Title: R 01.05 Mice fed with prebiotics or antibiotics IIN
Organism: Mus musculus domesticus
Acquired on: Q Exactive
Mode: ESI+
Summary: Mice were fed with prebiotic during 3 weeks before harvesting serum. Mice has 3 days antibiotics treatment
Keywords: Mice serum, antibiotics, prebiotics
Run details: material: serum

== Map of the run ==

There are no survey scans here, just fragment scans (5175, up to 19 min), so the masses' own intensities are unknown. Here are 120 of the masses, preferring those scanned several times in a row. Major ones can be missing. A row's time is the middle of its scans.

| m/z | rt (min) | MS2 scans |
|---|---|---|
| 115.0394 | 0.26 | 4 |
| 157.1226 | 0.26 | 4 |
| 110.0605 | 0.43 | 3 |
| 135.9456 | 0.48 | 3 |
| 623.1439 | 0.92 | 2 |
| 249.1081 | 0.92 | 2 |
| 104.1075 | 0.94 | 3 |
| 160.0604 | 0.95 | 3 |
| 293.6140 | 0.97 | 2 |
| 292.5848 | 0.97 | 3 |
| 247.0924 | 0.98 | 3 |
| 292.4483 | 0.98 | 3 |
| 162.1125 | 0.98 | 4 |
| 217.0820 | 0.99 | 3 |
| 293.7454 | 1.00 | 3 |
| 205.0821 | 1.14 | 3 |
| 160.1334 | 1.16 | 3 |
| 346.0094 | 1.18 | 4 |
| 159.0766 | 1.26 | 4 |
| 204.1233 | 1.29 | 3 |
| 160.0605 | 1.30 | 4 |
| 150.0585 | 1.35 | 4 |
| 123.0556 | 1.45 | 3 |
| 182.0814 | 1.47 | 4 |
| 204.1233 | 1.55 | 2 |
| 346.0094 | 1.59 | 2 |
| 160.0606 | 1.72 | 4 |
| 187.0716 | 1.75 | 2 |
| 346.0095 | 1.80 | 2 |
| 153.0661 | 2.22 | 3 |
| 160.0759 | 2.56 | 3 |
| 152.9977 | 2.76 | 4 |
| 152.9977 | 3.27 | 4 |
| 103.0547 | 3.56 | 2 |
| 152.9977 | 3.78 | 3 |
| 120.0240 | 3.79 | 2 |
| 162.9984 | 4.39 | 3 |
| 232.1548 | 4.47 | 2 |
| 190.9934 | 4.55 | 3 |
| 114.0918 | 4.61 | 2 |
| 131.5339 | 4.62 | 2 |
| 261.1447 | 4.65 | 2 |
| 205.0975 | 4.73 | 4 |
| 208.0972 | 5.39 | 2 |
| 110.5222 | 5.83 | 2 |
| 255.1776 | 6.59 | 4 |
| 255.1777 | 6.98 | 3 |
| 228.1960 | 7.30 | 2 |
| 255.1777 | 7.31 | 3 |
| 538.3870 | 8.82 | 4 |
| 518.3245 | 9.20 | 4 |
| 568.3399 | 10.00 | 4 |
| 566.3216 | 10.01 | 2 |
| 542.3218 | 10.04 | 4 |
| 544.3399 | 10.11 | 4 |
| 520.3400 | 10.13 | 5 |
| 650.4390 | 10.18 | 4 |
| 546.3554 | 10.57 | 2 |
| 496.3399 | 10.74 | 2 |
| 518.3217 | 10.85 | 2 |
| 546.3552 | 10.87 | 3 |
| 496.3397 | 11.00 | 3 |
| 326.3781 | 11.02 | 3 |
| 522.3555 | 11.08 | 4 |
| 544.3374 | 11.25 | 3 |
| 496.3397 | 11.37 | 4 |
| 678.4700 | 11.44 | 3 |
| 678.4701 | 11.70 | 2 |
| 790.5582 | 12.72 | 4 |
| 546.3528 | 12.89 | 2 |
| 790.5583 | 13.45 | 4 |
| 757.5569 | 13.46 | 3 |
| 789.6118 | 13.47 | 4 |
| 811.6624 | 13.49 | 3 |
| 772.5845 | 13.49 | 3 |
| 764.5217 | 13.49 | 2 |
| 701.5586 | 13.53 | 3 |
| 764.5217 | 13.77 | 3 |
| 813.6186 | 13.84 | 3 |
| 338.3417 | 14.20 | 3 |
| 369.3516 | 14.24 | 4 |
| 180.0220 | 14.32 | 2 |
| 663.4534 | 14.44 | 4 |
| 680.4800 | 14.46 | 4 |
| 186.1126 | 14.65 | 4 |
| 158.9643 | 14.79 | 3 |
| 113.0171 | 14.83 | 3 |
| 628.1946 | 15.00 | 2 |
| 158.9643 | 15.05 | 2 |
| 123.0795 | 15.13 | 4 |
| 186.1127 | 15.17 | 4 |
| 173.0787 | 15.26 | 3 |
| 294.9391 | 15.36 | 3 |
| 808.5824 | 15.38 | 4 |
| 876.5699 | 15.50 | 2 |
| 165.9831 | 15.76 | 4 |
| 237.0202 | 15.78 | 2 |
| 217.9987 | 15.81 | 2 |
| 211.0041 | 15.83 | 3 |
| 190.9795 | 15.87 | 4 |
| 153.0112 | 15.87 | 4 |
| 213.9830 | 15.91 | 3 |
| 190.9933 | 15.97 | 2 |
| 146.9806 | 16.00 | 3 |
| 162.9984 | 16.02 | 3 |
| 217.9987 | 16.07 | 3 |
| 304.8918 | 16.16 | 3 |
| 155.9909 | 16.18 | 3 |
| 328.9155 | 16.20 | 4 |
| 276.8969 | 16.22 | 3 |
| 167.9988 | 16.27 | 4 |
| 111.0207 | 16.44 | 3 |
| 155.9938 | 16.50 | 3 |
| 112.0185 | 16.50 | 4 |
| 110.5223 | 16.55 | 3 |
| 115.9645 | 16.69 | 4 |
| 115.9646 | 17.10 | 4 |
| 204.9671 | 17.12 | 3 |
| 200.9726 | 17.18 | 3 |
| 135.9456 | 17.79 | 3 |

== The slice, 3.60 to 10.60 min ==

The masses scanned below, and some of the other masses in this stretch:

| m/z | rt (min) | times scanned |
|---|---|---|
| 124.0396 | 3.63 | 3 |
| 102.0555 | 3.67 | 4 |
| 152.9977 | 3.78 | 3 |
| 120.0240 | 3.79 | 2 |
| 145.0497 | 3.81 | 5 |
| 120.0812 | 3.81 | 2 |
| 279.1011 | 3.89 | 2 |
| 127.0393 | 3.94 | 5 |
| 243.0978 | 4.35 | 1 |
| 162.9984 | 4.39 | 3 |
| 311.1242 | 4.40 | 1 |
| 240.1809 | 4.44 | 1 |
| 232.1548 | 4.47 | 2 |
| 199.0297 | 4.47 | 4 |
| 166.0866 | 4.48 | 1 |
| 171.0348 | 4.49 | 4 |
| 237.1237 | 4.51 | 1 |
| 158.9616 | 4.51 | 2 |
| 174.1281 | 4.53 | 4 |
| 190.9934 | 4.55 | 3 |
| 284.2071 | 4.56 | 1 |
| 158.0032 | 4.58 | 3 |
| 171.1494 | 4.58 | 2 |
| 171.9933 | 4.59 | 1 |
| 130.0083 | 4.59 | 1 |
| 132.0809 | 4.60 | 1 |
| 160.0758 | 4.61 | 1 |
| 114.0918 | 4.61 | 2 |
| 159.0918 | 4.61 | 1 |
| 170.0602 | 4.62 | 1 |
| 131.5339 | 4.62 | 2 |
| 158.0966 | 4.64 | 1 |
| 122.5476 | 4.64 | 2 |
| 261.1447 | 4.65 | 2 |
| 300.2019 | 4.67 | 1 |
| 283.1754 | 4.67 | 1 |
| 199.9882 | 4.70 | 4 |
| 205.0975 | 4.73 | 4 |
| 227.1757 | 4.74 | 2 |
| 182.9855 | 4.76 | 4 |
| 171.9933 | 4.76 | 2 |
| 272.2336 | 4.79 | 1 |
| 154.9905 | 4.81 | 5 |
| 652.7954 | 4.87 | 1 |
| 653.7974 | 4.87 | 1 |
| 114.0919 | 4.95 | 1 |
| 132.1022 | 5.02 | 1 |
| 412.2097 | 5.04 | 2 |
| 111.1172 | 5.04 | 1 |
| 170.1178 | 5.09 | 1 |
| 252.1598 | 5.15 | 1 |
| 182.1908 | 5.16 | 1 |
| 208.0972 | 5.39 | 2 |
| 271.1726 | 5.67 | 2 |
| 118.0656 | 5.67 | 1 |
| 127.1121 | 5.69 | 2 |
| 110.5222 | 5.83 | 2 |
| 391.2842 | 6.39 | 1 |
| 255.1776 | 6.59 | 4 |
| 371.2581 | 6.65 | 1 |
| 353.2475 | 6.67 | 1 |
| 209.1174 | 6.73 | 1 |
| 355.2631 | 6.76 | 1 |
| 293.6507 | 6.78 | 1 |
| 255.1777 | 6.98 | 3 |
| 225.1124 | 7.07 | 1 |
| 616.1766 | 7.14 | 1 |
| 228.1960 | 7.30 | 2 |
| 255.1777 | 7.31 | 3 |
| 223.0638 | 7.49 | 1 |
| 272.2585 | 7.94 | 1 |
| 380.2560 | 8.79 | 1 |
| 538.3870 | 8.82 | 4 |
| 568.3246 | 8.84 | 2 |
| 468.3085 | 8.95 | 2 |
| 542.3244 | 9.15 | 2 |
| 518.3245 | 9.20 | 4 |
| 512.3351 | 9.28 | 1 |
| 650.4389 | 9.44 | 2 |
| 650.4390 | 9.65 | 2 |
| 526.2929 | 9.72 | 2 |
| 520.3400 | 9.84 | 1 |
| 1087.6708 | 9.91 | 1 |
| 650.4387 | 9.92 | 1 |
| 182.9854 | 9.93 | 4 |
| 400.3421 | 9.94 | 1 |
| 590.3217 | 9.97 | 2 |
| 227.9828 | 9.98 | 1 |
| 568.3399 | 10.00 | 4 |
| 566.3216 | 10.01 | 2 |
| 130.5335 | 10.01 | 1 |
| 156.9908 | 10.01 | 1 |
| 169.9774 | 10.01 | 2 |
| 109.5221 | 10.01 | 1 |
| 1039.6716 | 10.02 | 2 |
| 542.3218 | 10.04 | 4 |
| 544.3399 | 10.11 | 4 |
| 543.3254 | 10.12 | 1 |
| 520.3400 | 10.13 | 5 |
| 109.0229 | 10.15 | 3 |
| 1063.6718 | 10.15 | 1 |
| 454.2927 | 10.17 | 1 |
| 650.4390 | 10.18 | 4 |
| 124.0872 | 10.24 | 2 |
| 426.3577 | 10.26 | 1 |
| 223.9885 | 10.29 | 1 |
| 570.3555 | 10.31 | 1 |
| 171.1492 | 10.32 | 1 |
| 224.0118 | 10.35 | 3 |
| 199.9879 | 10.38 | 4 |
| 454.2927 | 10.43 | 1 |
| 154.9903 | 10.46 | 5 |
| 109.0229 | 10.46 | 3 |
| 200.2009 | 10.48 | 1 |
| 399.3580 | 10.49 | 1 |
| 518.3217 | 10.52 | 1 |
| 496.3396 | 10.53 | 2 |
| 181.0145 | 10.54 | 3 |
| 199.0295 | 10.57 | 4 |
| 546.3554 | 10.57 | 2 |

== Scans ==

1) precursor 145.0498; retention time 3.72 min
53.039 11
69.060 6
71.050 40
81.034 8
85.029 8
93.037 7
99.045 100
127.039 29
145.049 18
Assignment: The ion is C6H9O4+. Confidence 1.00.
Peak formulas, by exact mass:
  53.039 C4H5+ (C2H4O4 lost)
  71.050 C4H7O+ (C2H2O3 lost)
  81.034 C5H5O+ (CH2O2 + H2O lost)
  85.029 C4H5O2+ (C2H4O2 lost)
  99.045 C5H7O2+ (CH2O2 lost)
  127.039 C6H7O3+ (H2O lost)
  145.049 C6H9O4+ precursor

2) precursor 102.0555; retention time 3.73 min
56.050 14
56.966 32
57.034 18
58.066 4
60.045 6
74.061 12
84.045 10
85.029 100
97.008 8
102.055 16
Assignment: The ion is C4H8NO2+. May be an in-source fragment. Confidence 0.92.
Peak formulas, by exact mass:
  56.050 C3H6N+ (CH2O2 lost)
  57.034 C3H5O+ (CH3NO lost)
  58.066 C3H8N+ (CO2 lost)
  60.045 C2H6NO+ (C2H2O lost)
  74.061 C3H8NO+ (CO lost)
  84.045 C4H6NO+ (H2O lost)
  85.029 C4H5O2+ (NH3 lost)
  102.055 C4H8NO2+ precursor

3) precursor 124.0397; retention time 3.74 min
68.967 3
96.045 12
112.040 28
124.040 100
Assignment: The ion is C6H6NO2+. Confidence 0.93.
Peak formulas, by exact mass:
  96.045 C5H6NO+ (CO lost)
  124.040 C6H6NO2+ precursor

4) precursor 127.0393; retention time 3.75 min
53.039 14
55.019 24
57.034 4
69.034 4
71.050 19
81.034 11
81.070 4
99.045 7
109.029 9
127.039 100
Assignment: The ion is C6H7O3+. Confidence 1.00. Likely class: Pyrans.
Peak formulas, by exact mass:
  53.039 C4H5+ (C2H2O3 lost)
  55.019 C3H3O+ (C3H4O2 lost)
  57.034 C3H5O+ (C3H2O2 lost)
  69.034 C4H5O+ (C2H2O2 lost)
  71.050 C4H7O+ (C2O2 lost)
  81.034 C5H5O+ (CH2O2 lost)
  99.045 C5H7O2+ (CO lost)
  109.029 C6H5O2+ (H2O lost)
  127.039 C6H7O3+ precursor

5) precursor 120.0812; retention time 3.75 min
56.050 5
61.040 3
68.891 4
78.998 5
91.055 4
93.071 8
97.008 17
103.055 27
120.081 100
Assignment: The ion is C8H10N+. Confidence 1.00.
Peak formulas, by exact mass:
  56.050 C3H6N+ (C5H4 lost)
  91.055 C7H7+ (CH3N lost)
  93.071 C7H9+ (HCN lost)
  103.055 C8H7+ (NH3 lost)
  120.081 C8H10N+ precursor

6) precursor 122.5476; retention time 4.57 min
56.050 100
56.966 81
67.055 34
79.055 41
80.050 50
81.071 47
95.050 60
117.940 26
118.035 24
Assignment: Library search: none. No formula scored well.

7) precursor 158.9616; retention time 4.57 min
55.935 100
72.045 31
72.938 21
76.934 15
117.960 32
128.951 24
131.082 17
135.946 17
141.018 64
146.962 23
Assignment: Reads as salt cluster ion. Confidence 0.97.

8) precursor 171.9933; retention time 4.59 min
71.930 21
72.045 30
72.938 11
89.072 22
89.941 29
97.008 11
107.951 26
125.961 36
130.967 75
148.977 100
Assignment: Reads as iron adduct ion (FeC4H8N2O2+). Confidence 0.90.

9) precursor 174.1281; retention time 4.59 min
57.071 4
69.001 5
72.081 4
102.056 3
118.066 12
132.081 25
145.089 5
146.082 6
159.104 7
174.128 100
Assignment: [M+H]+ of C12H15N, probably 2,2,4-Trimethyl-1,2-dihydroquinoline, CC1=CC(C)(C)Nc2ccccc21. Confidence 0.80.
Peak formulas, by exact mass:
  57.071 C4H9+
  72.081 C4H10N+
  118.066 C8H8N+ (C4H8 lost)
  132.081 C9H10N+ (C3H6 lost)
  145.089 C10H11N+•
  159.104 C11H13N+•
  174.128 C12H16N+ precursor
Chance of each structure for C12H15N [M+H]+:
  2,2,4-Trimethyl-1,2-dihydroquinoline, CC1=CC(C)(C)Nc2ccccc21 (0.80)
  none of these (0.20)

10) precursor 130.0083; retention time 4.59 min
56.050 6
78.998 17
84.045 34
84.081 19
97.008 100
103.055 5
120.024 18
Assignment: Reads as aluminium adduct ion (AlC3H5NO3+). Confidence 0.52.

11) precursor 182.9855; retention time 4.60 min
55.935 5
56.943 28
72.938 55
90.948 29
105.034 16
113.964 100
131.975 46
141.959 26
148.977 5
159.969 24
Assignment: Reads as inorganic or metal-containing ion. Confidence 0.80.

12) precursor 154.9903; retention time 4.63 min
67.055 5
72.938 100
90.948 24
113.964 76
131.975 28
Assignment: Reads as inorganic or metal-containing ion. Confidence 0.80.

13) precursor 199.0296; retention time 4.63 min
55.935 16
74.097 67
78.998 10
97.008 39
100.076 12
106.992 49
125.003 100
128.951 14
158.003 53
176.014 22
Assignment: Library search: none. No formula scored well.

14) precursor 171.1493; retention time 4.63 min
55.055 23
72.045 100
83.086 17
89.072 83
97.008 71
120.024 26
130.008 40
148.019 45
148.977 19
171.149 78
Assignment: C9H19N2O+; most likely C9H18N2O as [M+H]+. No structure assigned. Confidence 0.78.
Peak formulas, by exact mass:
  55.055 C4H7+
  72.045 C3H6NO+ (C6H13N lost)
  83.086 C6H11+ (C3H8N2O lost)
  89.072 C3H9N2O+ (C6H10 lost)
  171.149 C9H19N2O+ precursor
Chance of each structure for C9H18N2O [M+H]+:
  3-Cyclohexyl-1,1-dimethylurea, CN(C)C(=O)NC1CCCCC1 (0.43)
  none of these (0.57)

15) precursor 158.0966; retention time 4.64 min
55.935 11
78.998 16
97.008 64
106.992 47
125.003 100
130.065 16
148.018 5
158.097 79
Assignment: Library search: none. No formula scored well. Neutral losses: C2H4 to 130.065.

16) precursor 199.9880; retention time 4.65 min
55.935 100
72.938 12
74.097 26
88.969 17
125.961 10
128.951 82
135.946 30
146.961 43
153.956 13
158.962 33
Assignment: Reads as inorganic or metal-containing ion. Confidence 0.80.

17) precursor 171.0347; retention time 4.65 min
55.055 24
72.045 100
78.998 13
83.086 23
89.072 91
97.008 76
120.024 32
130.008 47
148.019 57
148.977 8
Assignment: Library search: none. No formula scored well.

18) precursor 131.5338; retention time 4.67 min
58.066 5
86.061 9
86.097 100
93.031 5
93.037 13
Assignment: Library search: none. No formula scored well.

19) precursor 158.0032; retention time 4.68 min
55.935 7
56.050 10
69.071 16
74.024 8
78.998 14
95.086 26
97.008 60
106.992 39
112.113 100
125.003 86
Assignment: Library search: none. No formula scored well.

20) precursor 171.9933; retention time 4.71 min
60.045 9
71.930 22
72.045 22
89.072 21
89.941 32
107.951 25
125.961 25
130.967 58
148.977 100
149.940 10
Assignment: Reads as inorganic or metal-containing ion. Confidence 0.80.

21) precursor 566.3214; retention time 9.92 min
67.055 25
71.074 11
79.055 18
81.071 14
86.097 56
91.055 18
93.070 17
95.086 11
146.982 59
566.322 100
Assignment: Tentatively the lipid LPC 20:4 (C28H50NO7P, [M+Na]+). Confidence 0.69.
Peak formulas, by exact mass:
  67.055 C5H7+
  79.055 C6H7+
  81.071 C6H9+
  86.097 C5H12N+
  91.055 C7H7+
  93.070 C7H9+
  95.086 C7H11+
  146.982 C2H5NaO4P+
  566.322 C28H50NNaO7P+ precursor

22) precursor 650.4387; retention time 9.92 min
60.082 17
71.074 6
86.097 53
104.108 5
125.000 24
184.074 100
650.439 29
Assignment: Likely the lipid PC 25:1;O (C33H65NO9P, [M]+). Confidence 0.70.
Peak formulas, by exact mass:
  60.082 C3H10N+
  86.097 C5H12N+
  104.108 C5H14NO+
  125.000 C2H6O4P+
  184.074 C5H15NO4P+
  650.439 C33H65NO9P+ precursor

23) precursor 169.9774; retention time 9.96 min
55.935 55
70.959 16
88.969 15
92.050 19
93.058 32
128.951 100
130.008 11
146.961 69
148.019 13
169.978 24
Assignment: Reads as inorganic or metal-containing ion. Confidence 0.80.

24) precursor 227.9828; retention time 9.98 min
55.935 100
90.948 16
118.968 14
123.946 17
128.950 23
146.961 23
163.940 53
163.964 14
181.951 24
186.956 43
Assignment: Reads as inorganic or metal-containing ion. Confidence 0.80.

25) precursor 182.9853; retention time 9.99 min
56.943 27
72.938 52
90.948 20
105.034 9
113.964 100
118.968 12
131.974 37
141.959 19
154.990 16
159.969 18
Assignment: Reads as inorganic or metal-containing ion. Confidence 0.80.

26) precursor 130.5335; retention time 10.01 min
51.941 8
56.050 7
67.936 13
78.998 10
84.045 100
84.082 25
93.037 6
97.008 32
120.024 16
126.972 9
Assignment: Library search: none. No formula scored well.

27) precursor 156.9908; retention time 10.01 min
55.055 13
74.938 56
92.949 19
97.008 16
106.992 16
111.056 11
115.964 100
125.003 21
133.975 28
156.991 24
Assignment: Reads as inorganic or metal-containing ion. A better scan would help confirm this. Confidence 0.78.

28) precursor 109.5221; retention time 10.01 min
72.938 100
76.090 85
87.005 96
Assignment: Reads as inorganic or metal-containing ion. A better scan would help confirm this. Confidence 0.78.

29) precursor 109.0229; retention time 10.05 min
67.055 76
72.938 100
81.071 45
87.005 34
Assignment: Reads as inorganic or metal-containing ion. A better scan would help confirm this. Confidence 0.78.

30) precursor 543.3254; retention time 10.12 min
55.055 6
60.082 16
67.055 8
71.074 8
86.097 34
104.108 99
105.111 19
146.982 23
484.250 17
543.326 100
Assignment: Likely the lipid LPC 18:2 (C26H50NO7P, [M+Na]+). What was isolated is the M+1 isotope of that ion. Confidence 0.76.

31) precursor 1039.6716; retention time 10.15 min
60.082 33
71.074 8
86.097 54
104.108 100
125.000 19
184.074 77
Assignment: Best ion formula, uncertain: C52H101N2O14P2+. Confidence 0.80. Likely class: Glycerophospholipids.
Peak formulas, by exact mass:
  60.082 C3H10N+
  86.097 C5H12N+
  104.108 C5H14NO+
  125.000 C2H6O4P+
  184.074 C5H15NO4P+

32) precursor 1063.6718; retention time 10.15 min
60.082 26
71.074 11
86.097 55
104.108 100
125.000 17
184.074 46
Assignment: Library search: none. No formula scored well.

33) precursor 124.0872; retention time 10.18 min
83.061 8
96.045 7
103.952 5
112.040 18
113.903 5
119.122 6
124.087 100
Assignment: The ion is C6H10N3+. A better scan would help confirm this.

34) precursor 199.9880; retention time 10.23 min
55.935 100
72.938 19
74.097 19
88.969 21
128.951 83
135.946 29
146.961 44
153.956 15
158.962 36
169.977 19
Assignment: Reads as inorganic or metal-containing ion. Confidence 0.80.

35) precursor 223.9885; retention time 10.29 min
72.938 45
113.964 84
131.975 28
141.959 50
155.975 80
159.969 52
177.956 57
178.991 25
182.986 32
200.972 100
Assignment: Reads as inorganic or metal-containing ion. Confidence 0.80.

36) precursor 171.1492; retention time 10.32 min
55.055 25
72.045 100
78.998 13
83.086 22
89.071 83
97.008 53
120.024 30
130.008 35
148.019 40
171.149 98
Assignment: C9H19N2O+; most likely C9H18N2O as [M+H]+. No structure assigned. Confidence 0.79.
Peak formulas, by exact mass:
  55.055 C4H7+
  72.045 C3H6NO+ (C6H13N lost)
  83.086 C6H11+ (C3H8N2O lost)
  89.071 C3H9N2O+ (C6H10 lost)
  171.149 C9H19N2O+ precursor
Chance of each structure for C9H18N2O [M+H]+:
  3-Cyclohexyl-1,1-dimethylurea, CN(C)C(=O)NC1CCCCC1 (0.43)
  none of these (0.57)

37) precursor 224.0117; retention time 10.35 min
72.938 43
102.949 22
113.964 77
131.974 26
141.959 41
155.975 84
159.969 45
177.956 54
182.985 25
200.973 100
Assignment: Reads as inorganic or metal-containing ion. Confidence 0.80.

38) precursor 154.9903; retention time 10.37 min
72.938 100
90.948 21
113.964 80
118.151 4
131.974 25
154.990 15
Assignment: Reads as inorganic or metal-containing ion. Confidence 0.80.

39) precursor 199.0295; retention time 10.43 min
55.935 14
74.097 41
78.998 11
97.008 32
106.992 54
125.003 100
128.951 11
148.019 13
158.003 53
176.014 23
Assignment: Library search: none. No formula scored well.

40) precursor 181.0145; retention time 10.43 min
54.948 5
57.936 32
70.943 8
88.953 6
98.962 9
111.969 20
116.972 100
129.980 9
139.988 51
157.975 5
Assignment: Reads as inorganic or metal-containing ion. Confidence 0.80.

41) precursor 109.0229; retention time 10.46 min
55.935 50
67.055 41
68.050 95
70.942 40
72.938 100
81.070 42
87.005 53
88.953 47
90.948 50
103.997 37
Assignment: Reads as inorganic or metal-containing ion. A better scan would help confirm this. Confidence 0.78.

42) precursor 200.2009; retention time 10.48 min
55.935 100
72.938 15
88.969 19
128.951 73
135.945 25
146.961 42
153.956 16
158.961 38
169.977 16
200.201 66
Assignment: The ion is C12H26NO+. Some main peaks are unassigned, so the spectrum may be mixed.

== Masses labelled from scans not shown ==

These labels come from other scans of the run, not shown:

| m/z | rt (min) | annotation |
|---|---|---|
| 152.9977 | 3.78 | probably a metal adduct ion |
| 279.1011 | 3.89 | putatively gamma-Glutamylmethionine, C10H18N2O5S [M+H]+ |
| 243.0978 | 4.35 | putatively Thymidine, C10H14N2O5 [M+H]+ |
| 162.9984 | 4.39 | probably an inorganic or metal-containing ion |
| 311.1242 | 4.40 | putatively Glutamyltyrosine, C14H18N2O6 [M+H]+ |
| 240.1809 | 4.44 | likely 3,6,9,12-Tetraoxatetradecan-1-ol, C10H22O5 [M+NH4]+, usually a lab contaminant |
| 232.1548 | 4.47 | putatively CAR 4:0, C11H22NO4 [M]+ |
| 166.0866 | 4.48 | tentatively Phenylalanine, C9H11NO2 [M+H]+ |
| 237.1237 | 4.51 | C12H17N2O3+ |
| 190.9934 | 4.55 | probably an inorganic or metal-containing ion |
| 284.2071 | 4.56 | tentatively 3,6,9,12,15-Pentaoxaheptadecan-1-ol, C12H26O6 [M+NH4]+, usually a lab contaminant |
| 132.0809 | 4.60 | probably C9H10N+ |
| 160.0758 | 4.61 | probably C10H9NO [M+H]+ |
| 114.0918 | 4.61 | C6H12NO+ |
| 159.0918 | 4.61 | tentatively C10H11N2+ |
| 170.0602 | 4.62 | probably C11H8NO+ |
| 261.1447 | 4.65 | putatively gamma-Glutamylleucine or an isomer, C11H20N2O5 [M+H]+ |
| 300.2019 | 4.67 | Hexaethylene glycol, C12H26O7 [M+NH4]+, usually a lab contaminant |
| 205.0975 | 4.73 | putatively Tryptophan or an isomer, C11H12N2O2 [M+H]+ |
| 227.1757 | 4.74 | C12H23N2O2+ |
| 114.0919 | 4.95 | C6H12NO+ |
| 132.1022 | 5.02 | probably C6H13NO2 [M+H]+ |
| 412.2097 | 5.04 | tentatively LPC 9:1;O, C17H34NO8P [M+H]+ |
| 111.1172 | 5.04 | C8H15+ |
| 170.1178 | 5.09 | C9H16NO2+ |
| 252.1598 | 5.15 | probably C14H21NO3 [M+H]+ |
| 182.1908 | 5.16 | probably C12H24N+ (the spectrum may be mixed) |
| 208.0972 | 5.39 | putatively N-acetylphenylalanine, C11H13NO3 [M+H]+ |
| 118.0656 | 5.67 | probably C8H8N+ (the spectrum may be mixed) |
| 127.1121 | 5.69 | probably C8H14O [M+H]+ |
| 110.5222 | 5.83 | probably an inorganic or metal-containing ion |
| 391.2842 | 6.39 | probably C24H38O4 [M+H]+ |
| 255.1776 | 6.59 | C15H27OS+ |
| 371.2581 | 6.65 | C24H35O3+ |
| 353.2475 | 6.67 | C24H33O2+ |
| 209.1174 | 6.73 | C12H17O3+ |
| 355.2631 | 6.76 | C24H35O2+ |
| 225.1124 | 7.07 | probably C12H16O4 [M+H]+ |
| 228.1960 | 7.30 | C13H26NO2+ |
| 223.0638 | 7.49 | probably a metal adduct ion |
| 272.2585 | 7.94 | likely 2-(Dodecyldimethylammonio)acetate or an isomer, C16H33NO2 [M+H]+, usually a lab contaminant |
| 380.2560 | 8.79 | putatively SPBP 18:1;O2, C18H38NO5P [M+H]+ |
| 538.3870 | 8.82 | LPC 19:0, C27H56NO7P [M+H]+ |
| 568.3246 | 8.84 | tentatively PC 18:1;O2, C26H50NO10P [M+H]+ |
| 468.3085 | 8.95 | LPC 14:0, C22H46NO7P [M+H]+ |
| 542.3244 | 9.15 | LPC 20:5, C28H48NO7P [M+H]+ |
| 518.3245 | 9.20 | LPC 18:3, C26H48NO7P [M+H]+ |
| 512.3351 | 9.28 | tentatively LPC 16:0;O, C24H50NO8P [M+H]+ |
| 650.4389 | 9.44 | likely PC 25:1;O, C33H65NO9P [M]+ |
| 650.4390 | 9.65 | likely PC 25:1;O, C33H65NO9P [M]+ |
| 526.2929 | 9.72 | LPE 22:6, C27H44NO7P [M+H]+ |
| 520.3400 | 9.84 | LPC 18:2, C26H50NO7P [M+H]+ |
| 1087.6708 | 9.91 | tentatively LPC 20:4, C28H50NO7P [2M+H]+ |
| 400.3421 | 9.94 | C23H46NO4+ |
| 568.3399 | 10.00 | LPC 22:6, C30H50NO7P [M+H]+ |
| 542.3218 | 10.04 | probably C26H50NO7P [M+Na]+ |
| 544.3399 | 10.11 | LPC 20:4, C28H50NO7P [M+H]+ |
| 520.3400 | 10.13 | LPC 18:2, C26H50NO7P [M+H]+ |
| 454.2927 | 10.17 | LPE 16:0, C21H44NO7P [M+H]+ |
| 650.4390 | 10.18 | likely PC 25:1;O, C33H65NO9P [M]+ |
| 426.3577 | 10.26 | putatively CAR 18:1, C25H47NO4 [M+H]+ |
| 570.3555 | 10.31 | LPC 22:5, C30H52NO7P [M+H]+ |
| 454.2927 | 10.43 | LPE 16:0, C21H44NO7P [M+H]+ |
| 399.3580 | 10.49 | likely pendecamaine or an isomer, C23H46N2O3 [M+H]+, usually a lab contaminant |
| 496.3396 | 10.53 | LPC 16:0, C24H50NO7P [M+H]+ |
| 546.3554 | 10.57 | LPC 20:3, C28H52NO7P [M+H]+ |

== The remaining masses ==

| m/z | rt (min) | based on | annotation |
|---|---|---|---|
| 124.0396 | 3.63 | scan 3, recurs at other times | C6H6NO2+ (perhaps background, or a peak's tail) |
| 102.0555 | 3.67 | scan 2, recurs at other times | C4H8NO2+ (perhaps background, or a peak's tail) |
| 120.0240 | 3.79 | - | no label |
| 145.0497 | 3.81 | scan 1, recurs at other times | C6H9O4+ (perhaps background, or a peak's tail) |
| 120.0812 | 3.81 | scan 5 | C8H10N+ |
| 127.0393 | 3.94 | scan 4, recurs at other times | C6H7O3+ (perhaps background, or a peak's tail) |
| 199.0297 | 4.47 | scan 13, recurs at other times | no label (perhaps background, or a peak's tail) |
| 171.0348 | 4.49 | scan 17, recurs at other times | no label (perhaps background, or a peak's tail) |
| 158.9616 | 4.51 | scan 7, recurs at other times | probably a salt cluster ion (perhaps background, or a peak's tail) |
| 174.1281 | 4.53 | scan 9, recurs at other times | likely 2,2,4-Trimethyl-1,2-dihydroquinoline, C12H15N [M+H]+, usually a lab contaminant (perhaps background, or a peak's tail) |
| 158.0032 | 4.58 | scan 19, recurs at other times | no label (perhaps background, or a peak's tail) |
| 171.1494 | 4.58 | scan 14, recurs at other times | probably C9H18N2O [M+H]+ (perhaps background, or a peak's tail) |
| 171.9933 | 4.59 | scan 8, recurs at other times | probably an iron adduct ion (perhaps background, or a peak's tail) |
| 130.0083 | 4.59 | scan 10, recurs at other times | probably an aluminium adduct ion (perhaps background, or a peak's tail) |
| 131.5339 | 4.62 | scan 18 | no label |
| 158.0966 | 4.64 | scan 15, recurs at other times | no label (perhaps background, or a peak's tail) |
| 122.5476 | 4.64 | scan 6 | no label |
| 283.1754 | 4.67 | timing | probably [M+H]+ of the molecule that gives 300.2019 (Hexaethylene glycol), usually a lab contaminant |
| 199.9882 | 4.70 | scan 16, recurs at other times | probably an inorganic or metal-containing ion (perhaps background, or a peak's tail) |
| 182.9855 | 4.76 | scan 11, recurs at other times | probably an inorganic or metal-containing ion (perhaps background, or a peak's tail) |
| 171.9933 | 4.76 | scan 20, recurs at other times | probably an inorganic or metal-containing ion (perhaps background, or a peak's tail) |
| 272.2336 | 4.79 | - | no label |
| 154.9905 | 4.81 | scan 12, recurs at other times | probably an inorganic or metal-containing ion (perhaps background, or a peak's tail) |
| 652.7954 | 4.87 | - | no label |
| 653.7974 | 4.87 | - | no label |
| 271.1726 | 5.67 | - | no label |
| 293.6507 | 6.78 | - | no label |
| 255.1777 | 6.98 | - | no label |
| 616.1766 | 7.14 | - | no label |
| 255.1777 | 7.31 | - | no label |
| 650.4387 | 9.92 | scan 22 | likely PC 25:1;O, C33H65NO9P [M]+ |
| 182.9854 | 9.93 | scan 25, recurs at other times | probably an inorganic or metal-containing ion (perhaps background, or a peak's tail) |
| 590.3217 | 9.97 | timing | probably [M+Na]+ of the molecule that gives 568.3399 (LPC 22:6) |
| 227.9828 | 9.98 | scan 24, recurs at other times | probably an inorganic or metal-containing ion (perhaps background, or a peak's tail) |
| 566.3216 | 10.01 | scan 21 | tentatively LPC 20:4, C28H50NO7P [M+Na]+ |
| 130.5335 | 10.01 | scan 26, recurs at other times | no label (perhaps background, or a peak's tail) |
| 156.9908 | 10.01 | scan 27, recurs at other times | probably an inorganic or metal-containing ion (perhaps background, or a peak's tail) |
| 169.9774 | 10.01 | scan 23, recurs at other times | probably an inorganic or metal-containing ion (perhaps background, or a peak's tail) |
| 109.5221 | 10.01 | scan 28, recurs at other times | probably an inorganic or metal-containing ion (perhaps background, or a peak's tail) |
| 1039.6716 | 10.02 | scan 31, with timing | probably [2M+H]+ of the molecule that gives 542.3218 (C26H50NO7P) |
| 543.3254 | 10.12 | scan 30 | perhaps an isotope peak of C26H50NNaO7P+ |
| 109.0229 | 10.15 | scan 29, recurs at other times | probably an inorganic or metal-containing ion (perhaps background, or a peak's tail) |
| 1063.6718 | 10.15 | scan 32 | no label |
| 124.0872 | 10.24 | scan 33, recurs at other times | probably C6H10N3+ (perhaps background, or a peak's tail) |
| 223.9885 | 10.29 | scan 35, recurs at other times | probably an inorganic or metal-containing ion (perhaps background, or a peak's tail) |
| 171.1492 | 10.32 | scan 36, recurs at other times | probably C9H18N2O [M+H]+ (perhaps background, or a peak's tail) |
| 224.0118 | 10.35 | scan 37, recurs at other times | probably an inorganic or metal-containing ion (perhaps background, or a peak's tail) |
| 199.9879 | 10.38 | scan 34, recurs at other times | probably an inorganic or metal-containing ion (perhaps background, or a peak's tail) |
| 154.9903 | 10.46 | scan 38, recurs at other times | probably an inorganic or metal-containing ion (perhaps background, or a peak's tail) |
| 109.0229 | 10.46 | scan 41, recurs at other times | probably an inorganic or metal-containing ion (perhaps background, or a peak's tail) |
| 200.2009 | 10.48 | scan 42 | probably C12H26NO+ (the spectrum may be mixed) |
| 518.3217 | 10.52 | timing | probably [M+Na]+ of the molecule that gives 496.3396 (LPC 16:0) |
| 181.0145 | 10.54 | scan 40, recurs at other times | probably an inorganic or metal-containing ion (perhaps background, or a peak's tail) |
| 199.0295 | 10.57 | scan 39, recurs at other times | no label (perhaps background, or a peak's tail) |

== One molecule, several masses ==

- At 4.67 min, 2 masses probably come from one molecule, Hexaethylene glycol (C12H26O7), usually a lab contaminant: 300.2019 [M+NH4]+ and 283.1754 [M+H]+.
- At 10.00 min, 2 masses probably come from one molecule, LPC 22:6 (C30H50NO7P): 568.3399 [M+H]+ and 590.3217 [M+Na]+.
- At 10.04 min, 2 masses probably come from one molecule, C26H50NO7P: 542.3218 [M+Na]+ and 1039.6716 [2M+H]+.
- At 10.53 min, 2 masses probably come from one molecule, LPC 16:0 (C24H50NO7P): 496.3396 [M+H]+ and 518.3217 [M+Na]+.